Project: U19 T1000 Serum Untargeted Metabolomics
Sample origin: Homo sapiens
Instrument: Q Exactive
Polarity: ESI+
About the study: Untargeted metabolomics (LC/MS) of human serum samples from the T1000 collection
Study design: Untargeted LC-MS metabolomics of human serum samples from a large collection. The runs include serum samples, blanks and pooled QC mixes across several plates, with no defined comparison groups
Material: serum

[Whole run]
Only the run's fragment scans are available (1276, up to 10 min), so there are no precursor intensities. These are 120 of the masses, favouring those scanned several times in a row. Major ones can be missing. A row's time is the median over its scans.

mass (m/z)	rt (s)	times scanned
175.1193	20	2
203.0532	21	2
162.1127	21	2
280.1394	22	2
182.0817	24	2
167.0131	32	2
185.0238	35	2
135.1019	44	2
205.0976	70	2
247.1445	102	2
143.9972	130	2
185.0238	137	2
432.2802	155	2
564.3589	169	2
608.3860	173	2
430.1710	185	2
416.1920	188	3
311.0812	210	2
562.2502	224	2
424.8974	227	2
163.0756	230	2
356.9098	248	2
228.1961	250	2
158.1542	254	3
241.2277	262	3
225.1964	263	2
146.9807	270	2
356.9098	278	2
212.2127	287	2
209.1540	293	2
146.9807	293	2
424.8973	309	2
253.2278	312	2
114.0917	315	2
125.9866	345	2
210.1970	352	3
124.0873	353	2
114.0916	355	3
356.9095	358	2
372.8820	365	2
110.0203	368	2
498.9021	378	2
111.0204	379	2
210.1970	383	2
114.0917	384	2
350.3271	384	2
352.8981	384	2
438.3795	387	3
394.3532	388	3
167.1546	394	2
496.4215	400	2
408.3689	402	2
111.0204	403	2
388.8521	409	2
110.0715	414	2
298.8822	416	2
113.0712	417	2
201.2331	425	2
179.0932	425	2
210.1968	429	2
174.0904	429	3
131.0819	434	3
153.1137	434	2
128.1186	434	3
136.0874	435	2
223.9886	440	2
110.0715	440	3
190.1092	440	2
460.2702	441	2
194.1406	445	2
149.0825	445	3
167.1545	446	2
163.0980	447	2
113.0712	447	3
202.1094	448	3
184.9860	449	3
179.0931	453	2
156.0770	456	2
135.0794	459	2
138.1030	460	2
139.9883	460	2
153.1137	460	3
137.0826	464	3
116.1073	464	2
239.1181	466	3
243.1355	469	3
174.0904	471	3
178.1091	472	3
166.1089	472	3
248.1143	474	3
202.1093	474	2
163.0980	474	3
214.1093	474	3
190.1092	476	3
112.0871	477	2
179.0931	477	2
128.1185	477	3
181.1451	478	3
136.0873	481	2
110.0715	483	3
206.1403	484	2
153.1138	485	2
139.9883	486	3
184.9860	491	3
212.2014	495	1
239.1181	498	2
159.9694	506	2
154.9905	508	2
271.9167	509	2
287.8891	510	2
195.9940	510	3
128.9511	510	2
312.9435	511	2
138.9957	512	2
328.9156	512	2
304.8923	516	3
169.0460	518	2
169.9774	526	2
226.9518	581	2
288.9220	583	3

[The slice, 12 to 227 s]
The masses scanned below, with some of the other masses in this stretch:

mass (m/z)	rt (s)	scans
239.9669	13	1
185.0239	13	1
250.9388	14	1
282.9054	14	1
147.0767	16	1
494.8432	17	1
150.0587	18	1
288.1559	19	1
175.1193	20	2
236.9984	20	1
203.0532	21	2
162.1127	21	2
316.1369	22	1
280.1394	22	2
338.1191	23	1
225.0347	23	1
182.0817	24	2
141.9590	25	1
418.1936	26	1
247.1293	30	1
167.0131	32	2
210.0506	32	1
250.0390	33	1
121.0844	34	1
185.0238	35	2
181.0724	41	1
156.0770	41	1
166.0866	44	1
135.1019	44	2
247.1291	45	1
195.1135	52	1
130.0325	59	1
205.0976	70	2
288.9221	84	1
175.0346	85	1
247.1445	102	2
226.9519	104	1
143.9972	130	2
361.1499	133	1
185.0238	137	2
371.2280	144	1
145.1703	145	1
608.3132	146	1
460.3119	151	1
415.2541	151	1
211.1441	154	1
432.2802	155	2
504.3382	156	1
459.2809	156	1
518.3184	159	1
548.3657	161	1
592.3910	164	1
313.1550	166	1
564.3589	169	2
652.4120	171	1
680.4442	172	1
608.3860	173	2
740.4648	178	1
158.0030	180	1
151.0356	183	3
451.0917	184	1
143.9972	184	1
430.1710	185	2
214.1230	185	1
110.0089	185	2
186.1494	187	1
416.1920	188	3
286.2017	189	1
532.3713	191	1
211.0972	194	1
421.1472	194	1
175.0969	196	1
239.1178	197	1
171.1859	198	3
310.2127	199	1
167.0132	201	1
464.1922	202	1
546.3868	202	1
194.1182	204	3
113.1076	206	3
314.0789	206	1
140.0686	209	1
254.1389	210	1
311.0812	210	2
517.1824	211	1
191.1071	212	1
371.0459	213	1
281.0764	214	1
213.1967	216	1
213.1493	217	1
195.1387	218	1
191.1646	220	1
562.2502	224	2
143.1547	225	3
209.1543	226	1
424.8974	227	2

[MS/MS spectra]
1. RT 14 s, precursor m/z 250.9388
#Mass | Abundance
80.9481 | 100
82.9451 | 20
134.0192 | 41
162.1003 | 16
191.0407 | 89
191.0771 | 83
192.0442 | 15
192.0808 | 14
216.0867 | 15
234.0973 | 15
Likely inorganic or metal-containing ion. This scan alone may not settle the call.

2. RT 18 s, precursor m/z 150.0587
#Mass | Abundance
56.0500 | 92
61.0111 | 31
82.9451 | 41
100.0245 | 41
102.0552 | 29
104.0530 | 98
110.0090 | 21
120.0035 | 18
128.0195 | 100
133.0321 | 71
C5H11NO2S, seen as [M+H]+; assigned to Methionine, CSCCC(N)C(=O)O. Class: Carboxylic acids and derivatives.
Chance of each structure for C5H11NO2S [M+H]+: Methionine, CSCCC(N)C(=O)O 94% | none of these 6%
Fragment ions: 56.0500 C3H6N+ (C2H6O2S lost) | 61.0111 C2H5S+ (C3H7NO2 lost) | 102.0552 C4H8NO2+ (CH4S lost) | 104.0530 C4H10NS+ (CH2O2 lost) | 133.0321 C5H9O2S+ (NH3 lost)

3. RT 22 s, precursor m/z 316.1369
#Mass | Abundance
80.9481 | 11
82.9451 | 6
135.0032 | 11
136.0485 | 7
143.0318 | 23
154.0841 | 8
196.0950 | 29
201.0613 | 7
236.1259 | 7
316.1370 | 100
Likely CC(C)CC(NC(C=O)C(O)C(O)C(O)CO)C(=O)O or a close isomer (C12H23NO7, [M+Na]+). Class: Carboxylic acids and derivatives.
Chance of each structure for C12H23NO7 [M+Na]+: CC(C)CC(NC(C=O)C(O)C(O)C(O)CO)C(=O)O 24% | CCC(C)C(NC(C=O)C(O)C(O)C(O)CO)C(=O)O (in silico) 4% | none of these 72%
Fragment ions: 143.0318 C4H8NaO4+ (C8H15NO3 lost) | 154.0841 C6H13NNaO2+ (C6H10O5 lost) | 196.0950 C8H15NNaO3+ (C4H8O4 lost) | 236.1259 C11H19NNaO3+ (CH4O4 lost) | 316.1370 C12H23NNaO7+ (precursor)

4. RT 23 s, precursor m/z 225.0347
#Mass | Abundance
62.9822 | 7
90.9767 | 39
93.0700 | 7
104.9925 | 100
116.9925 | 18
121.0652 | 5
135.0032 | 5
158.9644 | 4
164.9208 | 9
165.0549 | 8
By mass alone: 121.0652 C8H9O+, 93.0700 C7H9+. Ranked ion formulas (unconfirmed): C7H14O4PS+, score 0.20.

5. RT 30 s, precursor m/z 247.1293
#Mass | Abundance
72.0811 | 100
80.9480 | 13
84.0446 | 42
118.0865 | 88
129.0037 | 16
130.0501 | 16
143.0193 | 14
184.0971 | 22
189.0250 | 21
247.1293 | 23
Tentatively gamma-glutamylvaline, CC(C)C(NC(=O)CCC(N)C(=O)O)C(=O)O (C10H18N2O5, [M+H]+). Class: Carboxylic acids and derivatives.
Chance of each structure for C10H18N2O5 [M+H]+: gamma-glutamylvaline, CC(C)C(NC(=O)CCC(N)C(=O)O)C(=O)O 68% | 2-amino-5-[[(1S)-1-carboxybutyl]amino]-5-oxopentanoic acid, CCCC(NC(=O)CCC(N)C(=O)O)C(=O)O 4% | none of these 28%
Fragment ions: 72.0811 C4H10N+ (C6H9NO5 lost) | 84.0446 C4H6NO+ (C6H13NO4 lost) | 118.0865 C5H12NO2+ (C5H7NO3 lost) | 130.0501 C5H8NO3+ (C5H11NO2 lost) | 184.0971 C9H14NO3+ (CH5NO2 lost) | 247.1293 C10H19N2O5+ (precursor)

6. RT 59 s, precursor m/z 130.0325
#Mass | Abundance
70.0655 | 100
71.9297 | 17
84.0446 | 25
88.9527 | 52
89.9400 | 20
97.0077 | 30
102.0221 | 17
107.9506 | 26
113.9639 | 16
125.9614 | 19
By mass alone: 84.0446 C4H6NO+, 70.0655 C4H8N+. Often a marker: 84.0446 (glutamate or glutamine fragment), 70.0655 (proline immonium); isomers are possible.

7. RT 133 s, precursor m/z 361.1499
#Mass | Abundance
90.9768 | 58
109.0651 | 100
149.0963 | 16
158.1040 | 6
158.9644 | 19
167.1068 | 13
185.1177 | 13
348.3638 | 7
Losses from the precursor: C6H8O6 to 185.1177. By mass alone: 149.0963 C10H13O+, 109.0651 C7H9O+.

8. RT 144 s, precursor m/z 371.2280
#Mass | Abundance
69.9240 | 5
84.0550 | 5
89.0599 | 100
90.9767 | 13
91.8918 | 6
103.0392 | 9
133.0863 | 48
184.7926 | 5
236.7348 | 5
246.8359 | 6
[M+H]+ of C16H34O9, probably Octaethylene glycol, OCCOCCOCCOCCOCCOCCOCCOCCO. Class: Organooxygen compounds.
Chance of each structure for C16H34O9 [M+H]+: Octaethylene glycol, OCCOCCOCCOCCOCCOCCOCCOCCO 78% | none of these 22%
Fragment ions: 89.0599 C4H9O2+ | 103.0392 C4H7O3+ | 133.0863 C6H13O3+

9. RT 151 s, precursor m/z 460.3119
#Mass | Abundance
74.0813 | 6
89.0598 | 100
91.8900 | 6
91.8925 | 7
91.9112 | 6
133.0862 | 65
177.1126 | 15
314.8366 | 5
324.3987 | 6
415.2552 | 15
Tentatively PEG-10EO, CCOCCOCCOCCOCCOCCOCCOCCOCCOCCO (C20H42O10, [M+NH4]+). Class: Organooxygen compounds.
Chance of each structure for C20H42O10 [M+NH4]+: PEG-10EO, CCOCCOCCOCCOCCOCCOCCOCCOCCOCCO 51% | none of these 49%
Fragment ions: 89.0598 C4H9O2+ | 133.0862 C6H13O3+ | 177.1126 C8H17O4+ | 415.2552 C18H39O10+ (C2H7N lost)

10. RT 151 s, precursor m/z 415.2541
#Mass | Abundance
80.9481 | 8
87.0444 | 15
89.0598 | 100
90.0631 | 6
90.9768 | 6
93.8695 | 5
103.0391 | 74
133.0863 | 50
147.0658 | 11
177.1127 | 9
[M+H]+ of C18H38O10, probably Nonaethylene glycol, OCCOCCOCCOCCOCCOCCOCCOCCOCCO. Class: Organooxygen compounds.
Chance of each structure for C18H38O10 [M+H]+: Nonaethylene glycol, OCCOCCOCCOCCOCCOCCOCCOCCOCCO 80% | none of these 20%
Fragment ions: 87.0444 C4H7O2+ | 89.0598 C4H9O2+ | 103.0391 C4H7O3+ | 133.0863 C6H13O3+ | 147.0658 C6H11O4+ | 177.1127 C8H17O4+

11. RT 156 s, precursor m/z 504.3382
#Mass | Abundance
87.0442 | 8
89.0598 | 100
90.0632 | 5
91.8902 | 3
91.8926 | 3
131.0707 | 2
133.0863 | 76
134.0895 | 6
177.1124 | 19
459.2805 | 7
Tentatively CCOCCOCCOCCOCCOCCOCCOCCOCCOCCOCCO (C22H46O11, [M+NH4]+). Class: Organooxygen compounds.
Chance of each structure for C22H46O11 [M+NH4]+: CCOCCOCCOCCOCCOCCOCCOCCOCCOCCOCCO 63% | OCCOCCOCCOCCOCCCCOCCOCCOCCOCCOCCO 3% | none of these 34%
Fragment ions: 87.0442 C4H7O2+ | 89.0598 C4H9O2+ | 133.0863 C6H13O3+ | 177.1124 C8H17O4+ | 459.2805 C20H43O11+ (C2H7N lost)

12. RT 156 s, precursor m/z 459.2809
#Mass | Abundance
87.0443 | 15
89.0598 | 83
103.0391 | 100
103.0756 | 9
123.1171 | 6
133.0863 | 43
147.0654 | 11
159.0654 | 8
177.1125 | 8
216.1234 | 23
[M+H]+ of C20H42O11, probably decaethylene glycol, OCCOCCOCCOCCOCCOCCOCCOCCOCCOCCO. Class: Organooxygen compounds.
Chance of each structure for C20H42O11 [M+H]+: decaethylene glycol, OCCOCCOCCOCCOCCOCCOCCOCCOCCOCCO 77% | none of these 23%
Fragment ions: 87.0443 C4H7O2+ | 89.0598 C4H9O2+ | 103.0391 C4H7O3+ | 103.0756 C5H11O2+ | 123.1171 C9H15+ | 133.0863 C6H13O3+ | 147.0654 C6H11O4+ | 159.0654 C7H11O4+ | 177.1125 C8H17O4+

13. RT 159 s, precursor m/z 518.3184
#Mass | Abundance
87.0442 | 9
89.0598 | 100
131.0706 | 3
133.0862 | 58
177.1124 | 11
C22H48NO12+; most likely C22H44O12 as [M+NH4]+. No structure assigned.
Chance of each structure: COC(=O)CCOCCOCCOCCOCCOCCOCCOCCOCCOCCO as [M+NH4]+ 23% | NOCCOCCOCCOCCOCCOCCOCCOCCOCCOCCOCCO as [M+H]+ 22% | none of these 55%
Fragment ions: 87.0442 C4H7O2+ | 89.0598 C4H9O2+ | 133.0862 C6H13O3+ | 177.1124 C8H17O4+

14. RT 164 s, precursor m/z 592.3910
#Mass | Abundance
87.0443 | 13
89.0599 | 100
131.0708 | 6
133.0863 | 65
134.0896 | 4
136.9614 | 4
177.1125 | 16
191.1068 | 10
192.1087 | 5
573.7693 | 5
C26H58NO13+; most likely C26H54O13 as [M+NH4]+. No structure assigned. Class: Organooxygen compounds.
Fragment ions: 87.0443 C4H7O2+ | 89.0599 C4H9O2+ | 131.0708 C6H11O3+ | 133.0863 C6H13O3+ | 177.1125 C8H17O4+ | 191.1068 C12H15O2+

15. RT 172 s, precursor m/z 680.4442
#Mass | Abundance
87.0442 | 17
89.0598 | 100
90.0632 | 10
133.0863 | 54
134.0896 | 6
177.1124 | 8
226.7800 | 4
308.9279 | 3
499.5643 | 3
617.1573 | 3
[M+NH4]+ of C30H62O15; a weak lead is OCCOCCOCCOCCOCCOCCOCCCCOCCOCCOCCOCCOCCOCCOCCO or something close to it. Class: Organooxygen compounds.
Fragment ions: 87.0442 C4H7O2+ | 89.0598 C4H9O2+ | 133.0863 C6H13O3+ | 177.1124 C8H17O4+

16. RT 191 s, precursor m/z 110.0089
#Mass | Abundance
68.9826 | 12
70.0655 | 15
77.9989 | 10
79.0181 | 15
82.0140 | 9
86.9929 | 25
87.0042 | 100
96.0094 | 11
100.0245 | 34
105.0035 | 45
Reads as magnesium adduct ion (MgC3H4NO2+).

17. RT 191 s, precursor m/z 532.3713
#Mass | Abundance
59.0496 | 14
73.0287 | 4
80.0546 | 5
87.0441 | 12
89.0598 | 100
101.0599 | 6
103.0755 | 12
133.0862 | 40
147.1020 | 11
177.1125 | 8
C24H54NO11+; most likely C24H50O11 as [M+NH4]+. No structure assigned. Class: Organooxygen compounds.
Chance of each structure for C24H50O11 [M+NH4]+: COCCOCCOCCOCCOCCOCCOCCOCCOCCOCCOC(C)C 17% | none of these 83%
Fragment ions: 59.0496 C3H7O+ | 73.0287 C3H5O2+ | 87.0441 C4H7O2+ | 89.0598 C4H9O2+ | 101.0599 C5H9O2+ | 103.0755 C5H11O2+ | 133.0862 C6H13O3+ | 147.1020 C7H15O3+ | 177.1125 C8H17O4+

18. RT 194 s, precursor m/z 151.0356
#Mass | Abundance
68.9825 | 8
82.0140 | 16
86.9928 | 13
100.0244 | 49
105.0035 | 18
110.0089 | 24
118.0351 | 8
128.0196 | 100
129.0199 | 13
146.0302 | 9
Reads as magnesium adduct ion (MgC5H7N2O2+).

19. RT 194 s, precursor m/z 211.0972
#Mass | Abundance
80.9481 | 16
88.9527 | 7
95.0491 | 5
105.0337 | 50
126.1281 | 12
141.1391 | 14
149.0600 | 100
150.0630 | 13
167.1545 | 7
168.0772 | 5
Best ion formula, uncertain: C11H15O4+. This scan alone may not settle the call.
Chance of each structure for C11H14O4 [M+H]+: 2-(2-Hydroxyethoxy)ethyl benzoate, O=C(OCCOCCO)c1ccccc1 16% | none of these 84%
Fragment ions: 95.0491 C6H7O+ (C5H8O3 lost) | 105.0337 C7H5O+ (C4H10O3 lost) | 149.0600 C9H9O2+ (C2H6O2 lost)

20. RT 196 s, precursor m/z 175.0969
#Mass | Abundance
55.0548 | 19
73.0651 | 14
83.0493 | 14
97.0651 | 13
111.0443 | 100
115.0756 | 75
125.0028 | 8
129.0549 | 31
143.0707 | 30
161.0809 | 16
[M+H]+ of C8H14O4, probably Dimethyl adipate, COC(=O)CCCCC(=O)OC. Class: Fatty Acyls.
Chance of each structure for C8H14O4 [M+H]+: Dimethyl adipate, COC(=O)CCCCC(=O)OC 77% | none of these 23%
Fragment ions: 55.0548 C4H7+ (C4H8O4 lost) | 73.0651 C4H9O+ (C4H6O3 lost) | 83.0493 C5H7O+ (C3H8O3 lost) | 97.0651 C6H9O+ (C2H6O3 lost) | 111.0443 C6H7O2+ | 115.0756 C6H11O2+ (C2H4O2 lost) | 129.0549 C6H9O3+ (C2H6O lost) | 143.0707 C7H11O3+ (CH4O lost) | 161.0809 C7H13O4+ (CH2 lost)

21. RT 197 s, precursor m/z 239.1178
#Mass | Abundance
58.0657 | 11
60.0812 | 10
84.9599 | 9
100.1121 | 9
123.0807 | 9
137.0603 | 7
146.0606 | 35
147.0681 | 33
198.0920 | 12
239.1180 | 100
Best ion formula, uncertain: C15H15N2O+. This scan alone may not settle the call.
Fragment ions: 58.0657 C3H8N+ (C12H7NO lost) | 123.0807 C8H11O+ (C7H4N2 lost) | 146.0606 C9H8NO+ (C6H7N lost) | 147.0681 C9H9NO+• | 198.0920 C13H12NO+ (C2H3N lost) | 239.1180 C15H15N2O+ (precursor)

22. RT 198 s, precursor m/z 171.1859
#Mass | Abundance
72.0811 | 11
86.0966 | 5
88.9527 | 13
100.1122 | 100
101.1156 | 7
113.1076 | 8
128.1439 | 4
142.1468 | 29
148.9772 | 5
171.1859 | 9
C10H23N2+; most likely C10H22N2 as [M+H]+. No structure assigned.
Chance of each structure for C10H22N2 [M+H]+: N,N,N',N'-tetraethylethene-1,2-diamine, CCN(C=CN(CC)CC)CC 17% | none of these 83%
Fragment ions: 72.0811 C4H10N+ (C6H13N lost) | 86.0966 C5H12N+ (C5H11N lost) | 100.1122 C6H14N+ (C4H9N lost) | 113.1076 C6H13N2+ (C4H10 lost) | 128.1439 C8H18N+ (C2H5N lost) | 171.1859 C10H23N2+ (precursor)

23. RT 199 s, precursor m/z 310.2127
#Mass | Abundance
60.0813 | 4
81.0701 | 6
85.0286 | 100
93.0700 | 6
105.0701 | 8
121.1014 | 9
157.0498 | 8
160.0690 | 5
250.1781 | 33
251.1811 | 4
Best ion formula, uncertain: C16H28N3O3+. This ion alone may not settle the call.
Fragment ions: 60.0813 C3H10N+ | 81.0701 C6H9+ | 85.0286 C4H5O2+ | 93.0700 C7H9+ | 105.0701 C8H9+ | 121.1014 C9H13+ (C7H15N3O3 lost)

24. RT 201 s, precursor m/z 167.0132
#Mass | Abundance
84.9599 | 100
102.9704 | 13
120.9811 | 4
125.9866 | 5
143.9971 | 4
Likely inorganic or metal-containing ion.

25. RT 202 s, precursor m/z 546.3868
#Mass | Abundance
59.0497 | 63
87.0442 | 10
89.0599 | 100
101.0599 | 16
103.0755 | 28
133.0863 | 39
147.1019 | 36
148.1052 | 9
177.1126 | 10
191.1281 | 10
Best ion formula, uncertain: C25H56NO11+. Class: Organooxygen compounds.
Chance of each structure for C25H52O11 [M+NH4]+: CCCCOCCOCCOCCOCCOCCOCCOCCOCCOCCOCCOC 24% | none of these 76%
Fragment ions: 59.0497 C3H7O+ | 87.0442 C4H7O2+ | 89.0599 C4H9O2+ | 101.0599 C5H9O2+ | 103.0755 C5H11O2+ | 133.0863 C6H13O3+ | 147.1019 C7H15O3+ | 177.1126 C8H17O4+ | 191.1281 C9H19O4+

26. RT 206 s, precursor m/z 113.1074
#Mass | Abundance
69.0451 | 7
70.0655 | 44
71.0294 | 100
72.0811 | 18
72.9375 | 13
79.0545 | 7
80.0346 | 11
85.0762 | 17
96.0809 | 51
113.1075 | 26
C6H13N2+; most likely C6H12N2 as [M+H]+. No structure assigned.
Fragment ions: 69.0451 C3H5N2+ (C3H8 lost) | 70.0655 C4H8N+ (C2H5N lost) | 72.0811 C4H10N+ (C2H3N lost) | 85.0762 C4H9N2+ (C2H4 lost) | 96.0809 C6H10N+ (NH3 lost) | 113.1075 C6H13N2+ (precursor)

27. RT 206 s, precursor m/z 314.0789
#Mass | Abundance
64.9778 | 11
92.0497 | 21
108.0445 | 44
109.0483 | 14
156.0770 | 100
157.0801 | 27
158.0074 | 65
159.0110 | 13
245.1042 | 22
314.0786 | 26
By mass alone: 156.0770 C6H10N3O2+, 108.0445 C6H6NO+, 92.0497 C6H6N+.

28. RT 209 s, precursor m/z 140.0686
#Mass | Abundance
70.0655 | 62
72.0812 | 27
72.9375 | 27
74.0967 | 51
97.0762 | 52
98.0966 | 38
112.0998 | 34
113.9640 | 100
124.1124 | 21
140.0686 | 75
By mass alone: 72.0812 C4H10N+, 70.0655 C4H8N+. Often a marker: 70.0655 (proline immonium); isomers are possible.

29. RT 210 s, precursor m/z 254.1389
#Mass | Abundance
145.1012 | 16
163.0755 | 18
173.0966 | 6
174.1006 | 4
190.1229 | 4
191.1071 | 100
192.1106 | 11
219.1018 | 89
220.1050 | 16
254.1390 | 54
C13H16O4, seen as [M+NH4]+; assigned to Ibuprofen carboxy acid, CC(Cc1ccc(C(C)C(=O)O)cc1)C(=O)O. Class: Phenylpropanoic acids.
Chance of each structure for C13H16O4 [M+NH4]+: Ibuprofen carboxy acid, CC(Cc1ccc(C(C)C(=O)O)cc1)C(=O)O 92% | none of these 8%
Fragment ions: 145.1012 C11H13+ (C2H7NO4 lost) | 163.0755 C10H11O2+ (C3H9NO2 lost) | 173.0966 C12H13O+ | 191.1071 C12H15O2+ (CH5NO2 lost) | 219.1018 C13H15O3+ (H2O + NH3 lost) | 254.1390 C13H20NO4+ (precursor)

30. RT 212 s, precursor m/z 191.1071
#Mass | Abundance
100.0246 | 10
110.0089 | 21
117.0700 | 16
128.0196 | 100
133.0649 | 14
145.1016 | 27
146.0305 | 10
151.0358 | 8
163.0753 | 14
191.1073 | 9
Ion formula C12H15O2+; adduct and structure open. Much of the strong signal is not assigned to this ion.

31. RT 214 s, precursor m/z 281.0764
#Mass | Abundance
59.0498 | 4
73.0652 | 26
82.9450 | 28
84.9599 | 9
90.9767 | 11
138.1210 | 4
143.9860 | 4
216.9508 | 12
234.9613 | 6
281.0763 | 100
Appears at about the same time as scan 29, and the two masses fit one molecule, C13H16O4, as [M+NH4]+ there and [M+2Na-H]+ here. Without that clue: Likely inorganic or metal-containing ion.

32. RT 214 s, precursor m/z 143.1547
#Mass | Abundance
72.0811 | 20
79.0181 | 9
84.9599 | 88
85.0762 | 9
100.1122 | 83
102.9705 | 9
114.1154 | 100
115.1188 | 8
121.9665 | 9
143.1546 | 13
C8H19N2+; most likely C8H18N2 as [M+H]+. No structure assigned.
Fragment ions: 72.0811 C4H10N+ (C4H9N lost) | 85.0762 C4H9N2+ (C4H10 lost) | 100.1122 C6H14N+ (C2H5N lost) | 143.1546 C8H19N2+ (precursor)

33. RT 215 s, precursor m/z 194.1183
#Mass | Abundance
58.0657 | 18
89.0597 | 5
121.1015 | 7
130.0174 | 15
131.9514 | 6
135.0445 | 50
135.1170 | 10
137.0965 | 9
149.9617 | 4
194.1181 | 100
Best ion formula, uncertain: C11H16NO2+.
Chance of each structure: (3-carboxyphenyl)methyl-trimethylazanium, C[N+](C)(C)Cc1cccc(C(=O)O)c1 as [M]+ 34% | (4-carboxyphenyl)methyl-trimethylazanium, C[N+](C)(C)Cc1ccc(C(=O)O)cc1 as [M]+ 12% | 1,3-Benzodioxolylbutanamine, CCC(N)Cc1ccc2c(c1)OCO2 as [M+H]+ 5% | none of these 49%
Fragment ions: 58.0657 C3H8N+ (C8H8O2 lost) | 121.1015 C9H13+ (C2H3NO2 lost) | 135.0445 C8H7O2+ (C3H9N lost) | 135.1170 C10H15+ (CHNO2 lost) | 137.0965 C9H13O+ (C2H3NO lost) | 194.1181 C11H16NO2+ (precursor)

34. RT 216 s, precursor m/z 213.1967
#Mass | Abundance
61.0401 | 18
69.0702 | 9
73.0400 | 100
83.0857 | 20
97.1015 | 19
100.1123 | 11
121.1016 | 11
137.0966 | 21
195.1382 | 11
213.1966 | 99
C12H25N2O+; most likely C12H24N2O as [M+H]+. No structure assigned.
Fragment ions: 69.0702 C5H9+ (C7H16N2O lost) | 73.0400 C2H5N2O+ (C10H20 lost) | 83.0857 C6H11+ (C6H14N2O lost) | 97.1015 C7H13+ (C5H12N2O lost) | 100.1123 C6H14N+ (C6H11NO lost) | 121.1016 C9H13+ | 213.1966 C12H25N2O+ (precursor)

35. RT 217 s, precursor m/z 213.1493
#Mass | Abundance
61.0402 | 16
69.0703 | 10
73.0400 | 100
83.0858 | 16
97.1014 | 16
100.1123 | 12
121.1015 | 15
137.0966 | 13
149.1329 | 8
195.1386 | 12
C12H21O3+; most likely C12H20O3 as [M+H]+. No structure assigned.

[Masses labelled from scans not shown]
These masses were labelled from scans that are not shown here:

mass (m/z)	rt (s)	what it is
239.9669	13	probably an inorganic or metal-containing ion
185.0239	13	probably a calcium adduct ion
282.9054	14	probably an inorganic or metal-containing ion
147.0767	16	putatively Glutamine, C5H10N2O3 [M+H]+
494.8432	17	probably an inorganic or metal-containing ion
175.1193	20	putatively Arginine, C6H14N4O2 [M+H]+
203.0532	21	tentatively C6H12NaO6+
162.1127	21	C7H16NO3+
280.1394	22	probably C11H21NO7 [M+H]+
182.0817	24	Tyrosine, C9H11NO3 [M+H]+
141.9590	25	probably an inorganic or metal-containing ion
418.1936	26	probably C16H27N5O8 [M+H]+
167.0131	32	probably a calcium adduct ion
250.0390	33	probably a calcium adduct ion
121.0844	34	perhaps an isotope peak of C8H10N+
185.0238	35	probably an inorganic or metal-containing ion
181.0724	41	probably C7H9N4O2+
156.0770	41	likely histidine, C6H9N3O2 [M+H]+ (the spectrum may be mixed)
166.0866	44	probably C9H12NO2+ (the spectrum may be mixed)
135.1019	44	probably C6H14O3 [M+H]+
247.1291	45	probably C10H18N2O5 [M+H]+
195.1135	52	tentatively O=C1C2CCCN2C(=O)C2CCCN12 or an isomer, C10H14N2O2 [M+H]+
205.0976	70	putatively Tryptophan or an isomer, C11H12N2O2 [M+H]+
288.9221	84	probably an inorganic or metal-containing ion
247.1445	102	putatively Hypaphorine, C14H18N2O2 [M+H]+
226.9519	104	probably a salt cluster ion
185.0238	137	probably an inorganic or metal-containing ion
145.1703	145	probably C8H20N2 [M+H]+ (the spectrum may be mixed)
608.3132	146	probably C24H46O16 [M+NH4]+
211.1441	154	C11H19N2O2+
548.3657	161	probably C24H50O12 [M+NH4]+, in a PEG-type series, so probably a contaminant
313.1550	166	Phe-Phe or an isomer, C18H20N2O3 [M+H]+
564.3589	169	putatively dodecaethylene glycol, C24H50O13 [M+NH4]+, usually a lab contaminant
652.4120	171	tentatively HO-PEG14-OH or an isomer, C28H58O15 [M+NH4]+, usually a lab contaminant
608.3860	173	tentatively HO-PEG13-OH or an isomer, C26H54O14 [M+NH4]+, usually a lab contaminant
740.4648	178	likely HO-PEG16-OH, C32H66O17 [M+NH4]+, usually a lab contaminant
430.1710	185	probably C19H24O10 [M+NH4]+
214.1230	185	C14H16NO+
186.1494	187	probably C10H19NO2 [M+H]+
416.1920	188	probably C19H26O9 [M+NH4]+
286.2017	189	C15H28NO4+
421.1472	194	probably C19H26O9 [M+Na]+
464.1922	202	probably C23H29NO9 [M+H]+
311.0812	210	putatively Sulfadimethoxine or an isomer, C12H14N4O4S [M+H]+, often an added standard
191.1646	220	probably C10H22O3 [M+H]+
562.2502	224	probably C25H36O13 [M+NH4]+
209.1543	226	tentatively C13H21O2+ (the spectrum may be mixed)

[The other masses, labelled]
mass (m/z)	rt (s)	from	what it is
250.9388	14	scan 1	probably an inorganic or metal-containing ion
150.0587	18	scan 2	Methionine, C5H11NO2S [M+H]+
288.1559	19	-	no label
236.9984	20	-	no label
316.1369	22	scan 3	likely CC(C)CC(NC(C=O)C(O)C(O)C(O)CO)C(=O)O or an isomer, C12H23NO7 [M+Na]+
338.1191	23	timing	probably [M+2Na-H]+ of the molecule that gives 316.1369 (likely CC(C)CC(NC(C=O)C(O)C(O)C(O)CO)C(=O)O or an isomer)
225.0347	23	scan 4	no label
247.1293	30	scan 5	tentatively gamma-glutamylvaline, C10H18N2O5 [M+H]+
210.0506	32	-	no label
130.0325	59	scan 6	no label
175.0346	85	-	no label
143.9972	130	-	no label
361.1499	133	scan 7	no label
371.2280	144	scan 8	likely Octaethylene glycol, C16H34O9 [M+H]+, usually a lab contaminant
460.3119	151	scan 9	tentatively PEG-10EO, C20H42O10 [M+NH4]+, usually a lab contaminant
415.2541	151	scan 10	likely Nonaethylene glycol, C18H38O10 [M+H]+, usually a lab contaminant
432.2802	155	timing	probably [M+NH4]+ of the molecule that gives 415.2541 (likely Nonaethylene glycol), usually a lab contaminant
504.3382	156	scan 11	tentatively CCOCCOCCOCCOCCOCCOCCOCCOCCOCCOCCO, C22H46O11 [M+NH4]+, usually a lab contaminant
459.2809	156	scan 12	likely decaethylene glycol, C20H42O11 [M+H]+, usually a lab contaminant
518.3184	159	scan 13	probably C22H44O12 [M+NH4]+
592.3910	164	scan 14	probably C26H54O13 [M+NH4]+, in a PEG-type series, so probably a contaminant
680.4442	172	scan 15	tentatively OCCOCCOCCOCCOCCOCCOCCCCOCCOCCOCCOCCOCCOCCOCCO or an isomer, C30H62O15 [M+NH4]+, usually a lab contaminant
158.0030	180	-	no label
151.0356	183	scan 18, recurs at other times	probably a magnesium adduct ion (perhaps background, or a peak's tail)
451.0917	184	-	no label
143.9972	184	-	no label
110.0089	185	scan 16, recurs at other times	probably a magnesium adduct ion (perhaps background, or a peak's tail)
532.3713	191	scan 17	probably C24H50O11 [M+NH4]+
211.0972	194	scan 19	tentatively C11H15O4+
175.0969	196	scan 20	likely Dimethyl adipate, C8H14O4 [M+H]+, usually a lab contaminant
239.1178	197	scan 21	tentatively C15H15N2O+
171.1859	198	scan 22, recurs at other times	probably C10H22N2 [M+H]+ (perhaps background, or a peak's tail)
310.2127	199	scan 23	tentatively C16H28N3O3+
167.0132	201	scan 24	probably an inorganic or metal-containing ion
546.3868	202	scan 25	tentatively C25H56NO11+
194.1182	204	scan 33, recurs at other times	tentatively C11H16NO2+ (perhaps background, or a peak's tail)
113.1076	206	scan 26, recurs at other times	probably C6H12N2 [M+H]+ (perhaps background, or a peak's tail)
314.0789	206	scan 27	no label
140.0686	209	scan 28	no label
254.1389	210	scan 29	Ibuprofen carboxy acid, C13H16O4 [M+NH4]+
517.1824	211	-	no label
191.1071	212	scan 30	probably C12H15O2+ (the spectrum may be mixed)
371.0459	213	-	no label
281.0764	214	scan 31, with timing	probably [M+2Na-H]+ of the molecule that gives 254.1389 (Ibuprofen carboxy acid)
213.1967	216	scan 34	probably C12H24N2O [M+H]+
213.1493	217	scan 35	probably C12H20O3 [M+H]+
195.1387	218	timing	probably [M+H-H2O]+ of the molecule that gives 213.1493 (C12H20O3)
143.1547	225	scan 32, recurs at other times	probably C8H18N2 [M+H]+ (perhaps background, or a peak's tail)
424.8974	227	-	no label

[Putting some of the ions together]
- At 22 s, 2 masses probably come from one molecule, likely CC(C)CC(NC(C=O)C(O)C(O)C(O)CO)C(=O)O or an isomer (C12H23NO7): 316.1369 [M+Na]+ and 338.1191 [M+2Na-H]+.
- At 151 s, 2 masses probably come from one molecule, likely Nonaethylene glycol (C18H38O10), usually a lab contaminant: 415.2541 [M+H]+ and 432.2802 [M+NH4]+.
- At 210 s, 2 masses probably come from one molecule, Ibuprofen carboxy acid (C13H16O4): 254.1389 [M+NH4]+ and 281.0764 [M+2Na-H]+.
- At 217 s, 2 masses probably come from one molecule, C12H20O3: 213.1493 [M+H]+ and 195.1387 [M+H-H2O]+.